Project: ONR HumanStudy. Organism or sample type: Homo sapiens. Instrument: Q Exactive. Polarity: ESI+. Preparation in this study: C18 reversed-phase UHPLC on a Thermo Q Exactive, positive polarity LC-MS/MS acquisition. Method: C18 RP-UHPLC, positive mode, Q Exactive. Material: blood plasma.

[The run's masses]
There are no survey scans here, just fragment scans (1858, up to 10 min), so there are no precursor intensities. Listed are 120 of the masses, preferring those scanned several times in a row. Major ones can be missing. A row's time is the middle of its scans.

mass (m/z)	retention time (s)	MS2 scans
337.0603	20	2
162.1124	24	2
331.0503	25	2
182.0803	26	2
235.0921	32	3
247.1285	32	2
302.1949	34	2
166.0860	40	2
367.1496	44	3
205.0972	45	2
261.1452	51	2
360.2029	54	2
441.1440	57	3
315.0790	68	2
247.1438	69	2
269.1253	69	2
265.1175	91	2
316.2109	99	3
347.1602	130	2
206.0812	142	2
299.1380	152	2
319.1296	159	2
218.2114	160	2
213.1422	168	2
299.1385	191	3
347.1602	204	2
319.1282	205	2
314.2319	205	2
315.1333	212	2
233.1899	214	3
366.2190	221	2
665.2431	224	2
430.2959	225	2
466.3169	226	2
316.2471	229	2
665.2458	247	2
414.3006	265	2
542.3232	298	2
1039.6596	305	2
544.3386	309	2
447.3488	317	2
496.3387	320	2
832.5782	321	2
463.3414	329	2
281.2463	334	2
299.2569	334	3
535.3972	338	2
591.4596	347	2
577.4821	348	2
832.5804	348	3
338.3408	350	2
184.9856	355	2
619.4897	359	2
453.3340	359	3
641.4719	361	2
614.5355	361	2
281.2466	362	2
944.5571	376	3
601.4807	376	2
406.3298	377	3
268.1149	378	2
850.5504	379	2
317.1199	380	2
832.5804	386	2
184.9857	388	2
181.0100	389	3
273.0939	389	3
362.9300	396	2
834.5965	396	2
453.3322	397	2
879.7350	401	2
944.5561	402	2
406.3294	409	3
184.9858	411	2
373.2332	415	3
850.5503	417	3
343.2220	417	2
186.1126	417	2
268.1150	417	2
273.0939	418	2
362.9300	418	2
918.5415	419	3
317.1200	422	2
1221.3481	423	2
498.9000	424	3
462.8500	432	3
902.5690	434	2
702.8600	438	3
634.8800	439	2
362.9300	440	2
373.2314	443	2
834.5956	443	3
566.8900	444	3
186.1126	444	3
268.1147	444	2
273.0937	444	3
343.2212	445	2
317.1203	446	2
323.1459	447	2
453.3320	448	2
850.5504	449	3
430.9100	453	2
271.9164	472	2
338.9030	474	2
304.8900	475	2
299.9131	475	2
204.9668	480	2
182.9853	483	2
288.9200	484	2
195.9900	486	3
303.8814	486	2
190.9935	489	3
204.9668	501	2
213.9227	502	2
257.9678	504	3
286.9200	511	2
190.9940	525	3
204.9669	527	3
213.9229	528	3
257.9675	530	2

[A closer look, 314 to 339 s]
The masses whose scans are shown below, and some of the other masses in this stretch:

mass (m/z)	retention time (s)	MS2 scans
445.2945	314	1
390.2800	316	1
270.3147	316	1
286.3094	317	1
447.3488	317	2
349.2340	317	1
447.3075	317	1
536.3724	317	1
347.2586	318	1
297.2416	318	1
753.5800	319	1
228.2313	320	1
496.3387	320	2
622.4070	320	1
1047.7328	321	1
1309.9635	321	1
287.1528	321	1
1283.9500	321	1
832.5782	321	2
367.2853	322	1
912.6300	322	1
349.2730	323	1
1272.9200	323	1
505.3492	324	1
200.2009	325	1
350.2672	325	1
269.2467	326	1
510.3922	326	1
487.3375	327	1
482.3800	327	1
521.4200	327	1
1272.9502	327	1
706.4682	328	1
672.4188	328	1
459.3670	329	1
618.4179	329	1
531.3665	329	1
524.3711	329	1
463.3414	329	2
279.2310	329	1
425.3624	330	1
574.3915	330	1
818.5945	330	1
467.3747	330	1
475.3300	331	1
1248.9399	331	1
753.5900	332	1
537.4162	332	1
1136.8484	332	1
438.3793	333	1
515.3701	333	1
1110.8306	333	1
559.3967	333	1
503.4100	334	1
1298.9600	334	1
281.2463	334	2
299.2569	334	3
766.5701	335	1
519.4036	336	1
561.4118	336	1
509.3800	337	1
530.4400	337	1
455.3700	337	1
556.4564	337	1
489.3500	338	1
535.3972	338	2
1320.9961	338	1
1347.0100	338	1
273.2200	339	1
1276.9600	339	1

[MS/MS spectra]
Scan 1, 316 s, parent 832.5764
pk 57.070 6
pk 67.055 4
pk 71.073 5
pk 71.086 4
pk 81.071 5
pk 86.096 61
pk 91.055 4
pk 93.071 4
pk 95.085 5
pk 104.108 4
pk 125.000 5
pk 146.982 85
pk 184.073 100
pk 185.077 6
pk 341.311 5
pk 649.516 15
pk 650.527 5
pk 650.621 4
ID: Tentative composition C46H84NNaO8P+. Estimated probability 0.81. Likely class: Glycerophospholipids.
Peak assignments:
57.070 C4H9+
67.055 C5H7+
71.086 C5H11+
81.071 C6H9+
86.096 C5H12N+
95.085 C7H11+
146.982 C2H5NaO4P+

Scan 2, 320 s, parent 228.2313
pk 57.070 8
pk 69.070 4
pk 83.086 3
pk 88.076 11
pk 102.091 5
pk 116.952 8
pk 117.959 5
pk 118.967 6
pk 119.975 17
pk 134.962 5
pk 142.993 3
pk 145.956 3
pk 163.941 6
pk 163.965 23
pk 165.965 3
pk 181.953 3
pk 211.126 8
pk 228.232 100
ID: Composition C14H30NO+; not identified further. A better scan would help confirm this.

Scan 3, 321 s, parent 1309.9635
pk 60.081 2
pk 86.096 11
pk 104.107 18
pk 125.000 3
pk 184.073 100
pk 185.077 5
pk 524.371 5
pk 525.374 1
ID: Small ions: 104.107 C5H14NO+, 86.096 C5H12N+. Formula: undetermined. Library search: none.

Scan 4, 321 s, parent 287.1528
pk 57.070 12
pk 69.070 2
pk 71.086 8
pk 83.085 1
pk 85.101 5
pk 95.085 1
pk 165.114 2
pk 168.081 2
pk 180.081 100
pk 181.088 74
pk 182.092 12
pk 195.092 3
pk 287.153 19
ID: Ion C20H19N2+, likely [M+H]+ of C20H18N2; structure open. Estimated probability 0.71.
Peak assignments:
57.070 C4H9+
71.086 C5H11+
180.081 C13H10N+
181.088 C13H11N+•
287.153 precursor

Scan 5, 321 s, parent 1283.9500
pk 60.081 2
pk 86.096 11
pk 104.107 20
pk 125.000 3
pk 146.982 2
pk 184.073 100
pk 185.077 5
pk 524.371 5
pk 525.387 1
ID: Small ions: 104.107 C5H14NO+, 86.096 C5H12N+. Formula: undetermined. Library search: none.

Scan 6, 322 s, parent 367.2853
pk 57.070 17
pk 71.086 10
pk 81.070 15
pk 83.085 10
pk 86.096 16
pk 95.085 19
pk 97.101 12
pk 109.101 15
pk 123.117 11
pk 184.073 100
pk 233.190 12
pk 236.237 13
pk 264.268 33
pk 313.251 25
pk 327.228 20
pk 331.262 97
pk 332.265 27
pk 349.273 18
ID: Small ions: 123.117 C9H15+, 109.101 C8H13+, 97.101 C7H13+, 95.085 C7H11+, 86.096 C5H12N+, 83.085 C6H11+, 81.070 C6H9+, 71.086 C5H11+, 57.070 C4H9+. Formula: undetermined. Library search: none.

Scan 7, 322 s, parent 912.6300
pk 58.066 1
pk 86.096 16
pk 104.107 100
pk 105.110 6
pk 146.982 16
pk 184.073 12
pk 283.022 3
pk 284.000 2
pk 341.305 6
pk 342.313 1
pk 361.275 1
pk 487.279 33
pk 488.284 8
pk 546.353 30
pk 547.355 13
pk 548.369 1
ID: Small ions: 104.107 C5H14NO+, 86.096 C5H12N+. Formula: undetermined. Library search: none.

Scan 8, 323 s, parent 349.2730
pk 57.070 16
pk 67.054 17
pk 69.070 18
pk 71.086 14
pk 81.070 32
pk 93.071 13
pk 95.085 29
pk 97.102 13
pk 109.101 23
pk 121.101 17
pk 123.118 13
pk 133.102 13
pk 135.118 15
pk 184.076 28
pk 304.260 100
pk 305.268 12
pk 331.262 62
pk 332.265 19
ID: Tentative composition C22H37O3+. Estimated probability 0.54.
Peak assignments:
57.070 C4H9+
67.054 C5H7+
69.070 C5H9+
71.086 C5H11+
81.070 C6H9+
93.071 C7H9+
95.085 C7H11+
97.102 C7H13+
109.101 C8H13+
121.101 C9H13+
331.262 C22H35O2+

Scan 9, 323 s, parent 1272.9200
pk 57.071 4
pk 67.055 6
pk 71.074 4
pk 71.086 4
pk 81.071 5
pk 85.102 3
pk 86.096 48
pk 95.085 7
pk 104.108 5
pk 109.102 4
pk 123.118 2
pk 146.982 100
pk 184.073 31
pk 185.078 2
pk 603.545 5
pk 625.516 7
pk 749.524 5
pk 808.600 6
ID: Small ions: 104.108 C5H14NO+, 95.085 C7H11+, 86.096 C5H12N+, 67.055 C5H7+. Formula: undetermined. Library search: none.

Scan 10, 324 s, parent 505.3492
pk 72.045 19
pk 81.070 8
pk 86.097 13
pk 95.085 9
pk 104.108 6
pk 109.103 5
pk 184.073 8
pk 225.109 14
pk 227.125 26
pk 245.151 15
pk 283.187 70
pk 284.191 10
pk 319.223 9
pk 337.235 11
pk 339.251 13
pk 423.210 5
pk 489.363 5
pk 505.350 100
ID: Small ions: 104.108 C5H14NO+, 95.085 C7H11+, 86.097 C5H12N+, 81.070 C6H9+, 72.045 C3H6NO+. Formula: undetermined. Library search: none.

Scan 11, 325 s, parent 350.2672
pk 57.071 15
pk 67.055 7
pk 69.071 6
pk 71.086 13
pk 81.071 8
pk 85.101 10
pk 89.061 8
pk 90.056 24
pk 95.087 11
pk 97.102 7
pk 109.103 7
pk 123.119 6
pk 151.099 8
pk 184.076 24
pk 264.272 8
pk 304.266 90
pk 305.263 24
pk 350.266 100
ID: Composition C19H37NNaO3+; not identified further. This ion alone may not settle the call.

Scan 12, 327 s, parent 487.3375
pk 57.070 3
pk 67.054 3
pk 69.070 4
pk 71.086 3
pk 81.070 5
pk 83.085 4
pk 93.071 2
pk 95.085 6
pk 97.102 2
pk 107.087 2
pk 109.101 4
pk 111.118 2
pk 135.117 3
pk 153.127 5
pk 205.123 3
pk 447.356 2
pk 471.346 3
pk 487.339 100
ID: Tentative composition C28H48NaO5+. Estimated probability 0.53.
Peak assignments:
57.070 C4H9+
67.054 C5H7+
69.070 C5H9+
71.086 C5H11+
81.070 C6H9+
83.085 C6H11+
93.071 C7H9+
95.085 C7H11+
97.102 C7H13+
107.087 C8H11+
109.101 C8H13+
135.117 C10H15+
153.127 C10H17O+
205.123 C13H17O2+
487.339 precursor

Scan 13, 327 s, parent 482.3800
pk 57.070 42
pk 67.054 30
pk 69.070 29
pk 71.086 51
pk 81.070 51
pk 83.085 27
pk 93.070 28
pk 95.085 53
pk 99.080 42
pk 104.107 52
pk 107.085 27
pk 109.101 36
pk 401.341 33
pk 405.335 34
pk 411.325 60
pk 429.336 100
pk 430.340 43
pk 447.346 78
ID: Small ions: 109.101 C8H13+, 107.085 C8H11+, 104.107 C5H14NO+, 95.085 C7H11+, 93.070 C7H9+, 83.085 C6H11+, 81.070 C6H9+, 71.086 C5H11+, 69.070 C5H9+, 67.054 C5H7+, 57.070 C4H9+. Formula: undetermined. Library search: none.

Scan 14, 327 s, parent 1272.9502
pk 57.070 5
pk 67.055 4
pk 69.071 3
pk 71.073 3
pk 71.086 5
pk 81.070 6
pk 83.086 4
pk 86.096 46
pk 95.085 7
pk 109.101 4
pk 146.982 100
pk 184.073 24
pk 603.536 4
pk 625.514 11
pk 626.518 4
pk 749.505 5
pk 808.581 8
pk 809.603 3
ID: Small ions: 95.085 C7H11+, 86.096 C5H12N+, 81.070 C6H9+, 71.086 C5H11+. Formula: undetermined. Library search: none.

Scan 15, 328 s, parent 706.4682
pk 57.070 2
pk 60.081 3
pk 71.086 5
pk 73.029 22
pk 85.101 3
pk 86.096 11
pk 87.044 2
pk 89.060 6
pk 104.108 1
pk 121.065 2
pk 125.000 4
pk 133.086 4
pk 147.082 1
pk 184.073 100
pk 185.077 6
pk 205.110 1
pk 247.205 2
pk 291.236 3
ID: Small ions: 89.060 C4H9O2+, 86.096 C5H12N+, 73.029 C3H5O2+, 71.086 C5H11+. Formula: undetermined. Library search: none.

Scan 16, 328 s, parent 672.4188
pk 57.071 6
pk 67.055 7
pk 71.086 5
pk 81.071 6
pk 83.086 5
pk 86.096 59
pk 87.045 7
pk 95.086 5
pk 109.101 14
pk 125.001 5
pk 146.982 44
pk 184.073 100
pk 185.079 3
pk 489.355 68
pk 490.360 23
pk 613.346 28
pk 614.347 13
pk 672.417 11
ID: Tentative composition C33H64NNaO9P+. Estimated probability 0.63.
Peak assignments:
57.071 C4H9+
67.055 C5H7+
71.086 C5H11+
81.071 C6H9+
83.086 C6H11+
86.096 C5H12N+
87.045 C4H7O2+
95.086 C7H11+
109.101 C8H13+
146.982 C2H5NaO4P+
613.346 C30H55NaO9P+
672.417 precursor

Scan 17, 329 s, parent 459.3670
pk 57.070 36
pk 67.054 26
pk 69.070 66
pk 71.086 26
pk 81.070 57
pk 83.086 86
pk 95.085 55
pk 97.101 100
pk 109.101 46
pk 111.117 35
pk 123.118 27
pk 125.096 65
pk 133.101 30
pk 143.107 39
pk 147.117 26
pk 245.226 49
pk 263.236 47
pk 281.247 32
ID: Tentative composition C26H51O6+. Estimated probability 0.69.
Peak assignments:
57.070 C4H9+
67.054 C5H7+
69.070 C5H9+
71.086 C5H11+
81.070 C6H9+
83.086 C6H11+
95.085 C7H11+
97.101 C7H13+
109.101 C8H13+
111.117 C8H15+
125.096 C8H13O+
133.101 C10H13+
143.107 C8H15O2+
147.117 C11H15+
245.226 C18H29+
281.247 C18H33O2+

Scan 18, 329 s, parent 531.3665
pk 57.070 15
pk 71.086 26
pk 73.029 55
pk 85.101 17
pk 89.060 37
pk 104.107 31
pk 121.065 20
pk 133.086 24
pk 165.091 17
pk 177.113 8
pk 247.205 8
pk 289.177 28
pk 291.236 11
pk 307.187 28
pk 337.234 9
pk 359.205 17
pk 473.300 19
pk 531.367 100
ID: Small ions: 104.107 C5H14NO+, 89.060 C4H9O2+, 85.101 C6H13+, 73.029 C3H5O2+, 71.086 C5H11+, 57.070 C4H9+. Formula: undetermined. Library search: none.

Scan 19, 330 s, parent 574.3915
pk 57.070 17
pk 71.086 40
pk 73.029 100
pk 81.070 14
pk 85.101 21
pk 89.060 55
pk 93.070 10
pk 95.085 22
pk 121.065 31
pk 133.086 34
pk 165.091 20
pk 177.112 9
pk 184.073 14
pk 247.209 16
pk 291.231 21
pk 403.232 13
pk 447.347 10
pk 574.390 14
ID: Tentatively CCCCCCCCCc1ccc(OCCOCCOCCOCCOCCOCCOCCC(=O)O)cc1 or a related isomer (C30H52O9, [M+NH4]+). Estimated probability 0.52.
Structure candidates for C30H52O9 [M+NH4]+, most likely first:
21% CCCCCCCCCc1ccc(OCCOCCOCCOCCOCCOCCOCCC(=O)O)cc1
5% CCCCCCCCCc1ccc(OCCOCCOCCOCCOCCOCCOCCOC=O)cc1 (in silico)
74% none of these
Peak assignments:
57.070 C4H9+
71.086 C5H11+
73.029 C3H5O2+
81.070 C6H9+
85.101 C6H13+
89.060 C4H9O2+
93.070 C7H9+
95.085 C7H11+
121.065 C8H9O+
133.086 C6H13O3+
165.091 C10H13O2+
177.112 C8H17O4+
291.231 C19H31O2+
403.232 C20H35O8+
447.347 C28H47O4+
574.390 precursor

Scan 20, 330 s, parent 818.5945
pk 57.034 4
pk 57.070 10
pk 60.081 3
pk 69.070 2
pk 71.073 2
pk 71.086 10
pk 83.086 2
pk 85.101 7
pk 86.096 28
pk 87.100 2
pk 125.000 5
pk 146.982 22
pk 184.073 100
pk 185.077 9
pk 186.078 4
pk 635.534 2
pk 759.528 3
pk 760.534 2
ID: Tentatively the lipid PC 36:2;O2 (C44H84NO10P, [M+H]+). Estimated probability 0.62.
Peak assignments:
57.070 C4H9+
71.086 C5H11+
85.101 C6H13+
86.096 C5H12N+
125.000 C2H6O4P+
184.073 C5H15NO4P+

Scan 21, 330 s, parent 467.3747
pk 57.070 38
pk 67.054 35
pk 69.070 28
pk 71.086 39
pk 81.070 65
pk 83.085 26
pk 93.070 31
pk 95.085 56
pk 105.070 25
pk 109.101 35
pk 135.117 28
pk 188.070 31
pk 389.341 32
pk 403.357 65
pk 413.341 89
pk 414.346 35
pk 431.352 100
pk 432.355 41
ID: Composition C28H51O5+; not identified further. A better scan would help confirm this. Estimated probability 0.97.
Peak assignments:
57.070 C4H9+
67.054 C5H7+
69.070 C5H9+
71.086 C5H11+
81.070 C6H9+
83.085 C6H11+
93.070 C7H9+
95.085 C7H11+
105.070 C8H9+
109.101 C8H13+
135.117 C10H15+
389.341 C26H45O2+
403.357 C27H47O2+
413.341 C28H45O2+
431.352 C28H47O3+

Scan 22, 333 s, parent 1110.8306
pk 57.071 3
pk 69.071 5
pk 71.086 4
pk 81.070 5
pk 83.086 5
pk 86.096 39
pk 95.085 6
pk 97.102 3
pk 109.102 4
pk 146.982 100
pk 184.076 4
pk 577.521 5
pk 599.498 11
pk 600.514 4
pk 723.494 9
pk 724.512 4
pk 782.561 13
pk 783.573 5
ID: Small ions: 95.085 C7H11+, 86.096 C5H12N+, 83.086 C6H11+, 81.070 C6H9+. Formula: undetermined. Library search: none.

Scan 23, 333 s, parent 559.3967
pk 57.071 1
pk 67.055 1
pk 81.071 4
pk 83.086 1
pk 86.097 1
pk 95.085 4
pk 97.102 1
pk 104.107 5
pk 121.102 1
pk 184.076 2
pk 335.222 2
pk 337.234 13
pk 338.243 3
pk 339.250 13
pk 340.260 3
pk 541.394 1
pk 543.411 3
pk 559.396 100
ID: Ion C32H56NaO6+, likely [M+Na]+ of C32H56O6; structure open. This ion alone may not settle the call. Estimated probability 0.78.
Peak assignments:
57.071 C4H9+
67.055 C5H7+
81.071 C6H9+
83.086 C6H11+
95.085 C7H11+
97.102 C7H13+
121.102 C9H13+
335.222 C20H31O4+
337.234 C18H34NaO4+
339.250 C18H36NaO4+
559.396 precursor

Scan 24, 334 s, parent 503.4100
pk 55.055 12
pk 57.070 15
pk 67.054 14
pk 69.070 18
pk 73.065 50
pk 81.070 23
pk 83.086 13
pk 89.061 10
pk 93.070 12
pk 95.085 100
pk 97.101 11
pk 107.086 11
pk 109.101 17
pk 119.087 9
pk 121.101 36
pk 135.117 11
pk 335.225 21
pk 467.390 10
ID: Candidate ion formulas, none certain: C32H55O4+ 0.73. The first would be C32H54O4 as [M+H]+. Assuming C32H55O4+: fragments: 467.390 C32H51O2+, 135.117 C10H15+, 121.101 C9H13+, 109.101 C8H13+, 107.086 C8H11+, 97.101 C7H13+, 95.085 C7H11+, 93.070 C7H9+, 83.086 C6H11+, 81.070 C6H9+, 73.065 C4H9O+, 69.070 C5H9+, 67.054 C5H7+, 57.070 C4H9+, 55.055 C4H7+. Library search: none.

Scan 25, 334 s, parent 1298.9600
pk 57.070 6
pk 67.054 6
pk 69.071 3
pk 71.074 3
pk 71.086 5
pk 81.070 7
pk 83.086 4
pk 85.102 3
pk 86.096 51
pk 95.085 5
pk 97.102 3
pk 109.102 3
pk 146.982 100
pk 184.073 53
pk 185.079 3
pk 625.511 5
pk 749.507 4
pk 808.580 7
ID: Small ions: 95.085 C7H11+, 86.096 C5H12N+, 81.070 C6H9+, 67.054 C5H7+, 57.070 C4H9+. Formula: undetermined. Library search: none.

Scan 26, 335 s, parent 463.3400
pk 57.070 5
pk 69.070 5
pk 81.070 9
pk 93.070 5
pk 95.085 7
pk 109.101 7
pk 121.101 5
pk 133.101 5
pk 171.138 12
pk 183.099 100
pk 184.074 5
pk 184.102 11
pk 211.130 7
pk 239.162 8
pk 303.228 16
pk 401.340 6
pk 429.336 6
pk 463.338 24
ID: Tentative composition C28H47O5+. This ion alone may not settle the call. Much of the strong signal is not assigned to this ion.

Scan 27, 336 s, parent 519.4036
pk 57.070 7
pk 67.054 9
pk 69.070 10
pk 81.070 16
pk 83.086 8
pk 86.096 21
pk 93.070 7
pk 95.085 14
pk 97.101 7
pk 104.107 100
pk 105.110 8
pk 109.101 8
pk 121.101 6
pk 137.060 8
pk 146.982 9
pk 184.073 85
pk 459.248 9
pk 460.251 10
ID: Comes out with scan 23, and together they fit one molecule, C32H56O6, as [M+Na]+ there and [M+H-H2O]+ here. Without that clue: Small ions: 121.101 C9H13+, 109.101 C8H13+, 104.107 C5H14NO+, 97.101 C7H13+, 95.085 C7H11+, 93.070 C7H9+, 86.096 C5H12N+, 83.086 C6H11+, 81.070 C6H9+, 69.070 C5H9+, 67.054 C5H7+, 57.070 C4H9+. Formula: undetermined. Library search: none.

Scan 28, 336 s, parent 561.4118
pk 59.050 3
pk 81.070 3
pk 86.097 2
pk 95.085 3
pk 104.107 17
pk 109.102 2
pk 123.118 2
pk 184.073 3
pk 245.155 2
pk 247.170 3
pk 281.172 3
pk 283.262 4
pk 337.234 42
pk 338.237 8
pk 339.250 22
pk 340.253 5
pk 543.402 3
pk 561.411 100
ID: Tentative composition C32H58NaO6+. A better scan would help confirm this. Estimated probability 0.71.
Peak assignments:
59.050 C3H7O+
81.070 C6H9+
95.085 C7H11+
245.155 C16H21O2+
247.170 C16H23O2+
281.172 C14H26NaO4+
283.262 C18H35O2+
337.234 C18H34NaO4+
339.250 C18H36NaO4+
543.402 C32H56NaO5+
561.411 precursor

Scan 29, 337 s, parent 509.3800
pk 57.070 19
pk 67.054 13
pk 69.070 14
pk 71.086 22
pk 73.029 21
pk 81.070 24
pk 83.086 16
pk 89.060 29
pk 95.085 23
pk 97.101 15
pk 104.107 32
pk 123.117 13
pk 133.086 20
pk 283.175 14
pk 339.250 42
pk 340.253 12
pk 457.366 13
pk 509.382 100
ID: Tentative composition C30H53O6+. A better scan would help confirm this. Estimated probability 0.64.
Peak assignments:
57.070 C4H9+
67.054 C5H7+
69.070 C5H9+
71.086 C5H11+
73.029 C3H5O2+
81.070 C6H9+
83.086 C6H11+
95.085 C7H11+
97.101 C7H13+
123.117 C9H15+
509.382 precursor

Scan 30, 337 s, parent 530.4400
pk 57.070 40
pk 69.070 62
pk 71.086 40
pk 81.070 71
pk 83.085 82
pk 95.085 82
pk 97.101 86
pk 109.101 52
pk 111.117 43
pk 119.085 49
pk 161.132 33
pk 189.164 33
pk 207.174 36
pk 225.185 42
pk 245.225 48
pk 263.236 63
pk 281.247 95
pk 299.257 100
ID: Candidate ion formulas, none certain: C30H60NO6+ 0.77. Assuming C30H60NO6+: fragment formulas: 299.257 C18H35O3+, 281.247 C18H33O2+, 263.236 C18H31O+, 245.225 C18H29+, 225.185 C14H25O2+, 207.174 C14H23O+, 189.164 C14H21+, 161.132 C12H17+, 119.085 C9H11+, 111.117 C8H15+, 109.101 C8H13+, 97.101 C7H13+, 95.085 C7H11+, 83.085 C6H11+, 81.070 C6H9+, 71.086 C5H11+, 69.070 C5H9+, 57.070 C4H9+. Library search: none.

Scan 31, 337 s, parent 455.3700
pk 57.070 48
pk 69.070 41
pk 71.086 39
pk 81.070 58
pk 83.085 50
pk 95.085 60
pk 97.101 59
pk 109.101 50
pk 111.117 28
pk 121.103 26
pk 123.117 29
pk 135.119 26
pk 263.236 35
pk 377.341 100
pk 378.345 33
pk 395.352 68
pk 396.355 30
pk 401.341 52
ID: Tentative composition C27H51O5+. A better scan would help confirm this. Estimated probability 0.83.
Peak assignments:
57.070 C4H9+
69.070 C5H9+
71.086 C5H11+
81.070 C6H9+
83.085 C6H11+
95.085 C7H11+
97.101 C7H13+
109.101 C8H13+
111.117 C8H15+
123.117 C9H15+
263.236 C18H31O+
377.341 C25H45O2+
395.352 C25H47O3+
401.341 C27H45O2+

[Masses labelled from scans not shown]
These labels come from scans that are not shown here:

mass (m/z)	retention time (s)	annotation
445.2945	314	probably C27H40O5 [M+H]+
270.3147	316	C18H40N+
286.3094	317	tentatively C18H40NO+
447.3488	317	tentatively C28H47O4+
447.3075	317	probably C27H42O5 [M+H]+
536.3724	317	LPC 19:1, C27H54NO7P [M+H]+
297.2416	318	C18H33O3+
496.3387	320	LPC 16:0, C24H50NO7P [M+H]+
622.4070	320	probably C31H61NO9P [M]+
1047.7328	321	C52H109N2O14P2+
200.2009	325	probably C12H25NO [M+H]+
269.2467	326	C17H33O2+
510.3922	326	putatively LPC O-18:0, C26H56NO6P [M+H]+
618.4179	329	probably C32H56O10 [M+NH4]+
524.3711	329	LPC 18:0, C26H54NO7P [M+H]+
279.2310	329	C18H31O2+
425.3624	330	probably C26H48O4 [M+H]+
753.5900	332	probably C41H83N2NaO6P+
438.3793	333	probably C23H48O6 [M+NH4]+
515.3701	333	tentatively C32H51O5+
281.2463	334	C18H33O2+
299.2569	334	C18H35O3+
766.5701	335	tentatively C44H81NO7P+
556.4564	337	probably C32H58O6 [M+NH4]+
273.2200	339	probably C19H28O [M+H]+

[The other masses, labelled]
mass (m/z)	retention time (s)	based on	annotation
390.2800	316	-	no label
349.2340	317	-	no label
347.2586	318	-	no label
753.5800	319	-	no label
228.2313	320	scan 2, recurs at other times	probably C14H30NO+ (perhaps background, or a peak's tail)
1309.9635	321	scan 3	no label
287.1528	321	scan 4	probably C20H18N2 [M+H]+
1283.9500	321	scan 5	no label
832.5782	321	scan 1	tentatively C46H84NNaO8P+
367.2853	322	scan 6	no label
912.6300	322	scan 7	no label
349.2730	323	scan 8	tentatively C22H37O3+
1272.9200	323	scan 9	no label
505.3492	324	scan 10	no label
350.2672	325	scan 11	probably C19H37NNaO3+
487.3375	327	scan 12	tentatively C28H48NaO5+
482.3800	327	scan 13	no label
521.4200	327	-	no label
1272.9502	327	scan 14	no label
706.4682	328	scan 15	no label
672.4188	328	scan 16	tentatively C33H64NNaO9P+
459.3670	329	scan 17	tentatively C26H51O6+
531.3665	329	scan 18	no label
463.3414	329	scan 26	tentatively C28H47O5+ (the spectrum may be mixed)
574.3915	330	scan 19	tentatively CCCCCCCCCc1ccc(OCCOCCOCCOCCOCCOCCOCCC(=O)O)cc1 or an isomer, C30H52O9 [M+NH4]+, usually a lab contaminant
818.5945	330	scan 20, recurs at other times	tentatively PC 36:2;O2, C44H84NO10P [M+H]+ (perhaps background, or a peak's tail)
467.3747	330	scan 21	probably C28H51O5+
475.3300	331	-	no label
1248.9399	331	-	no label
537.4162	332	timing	probably [M+H]+ of the molecule that gives 559.3967 (C32H56O6)
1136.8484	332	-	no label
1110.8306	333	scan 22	no label
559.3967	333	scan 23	probably C32H56O6 [M+Na]+
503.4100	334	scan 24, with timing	probably [M+H-2H2O]+ of the molecule that gives 556.4564 (C32H58O6)
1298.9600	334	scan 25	no label
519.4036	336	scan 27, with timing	probably [M+H-H2O]+ of the molecule that gives 559.3967 (C32H56O6)
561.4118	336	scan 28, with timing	probably [M+Na]+ of the molecule that gives 556.4564 (C32H58O6)
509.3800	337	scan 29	tentatively C30H53O6+
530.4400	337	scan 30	no label
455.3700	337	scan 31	tentatively C27H51O5+
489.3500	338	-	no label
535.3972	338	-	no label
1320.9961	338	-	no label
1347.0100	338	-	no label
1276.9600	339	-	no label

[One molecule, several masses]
- At 333 s, 3 masses probably come from one molecule, C32H56O6: 559.3967 [M+Na]+, 537.4162 [M+H]+ and 519.4036 [M+H-H2O]+.
- At 337 s, 3 masses probably come from one molecule, C32H58O6: 556.4564 [M+NH4]+, 561.4118 [M+Na]+ and 503.4100 [M+H-2H2O]+.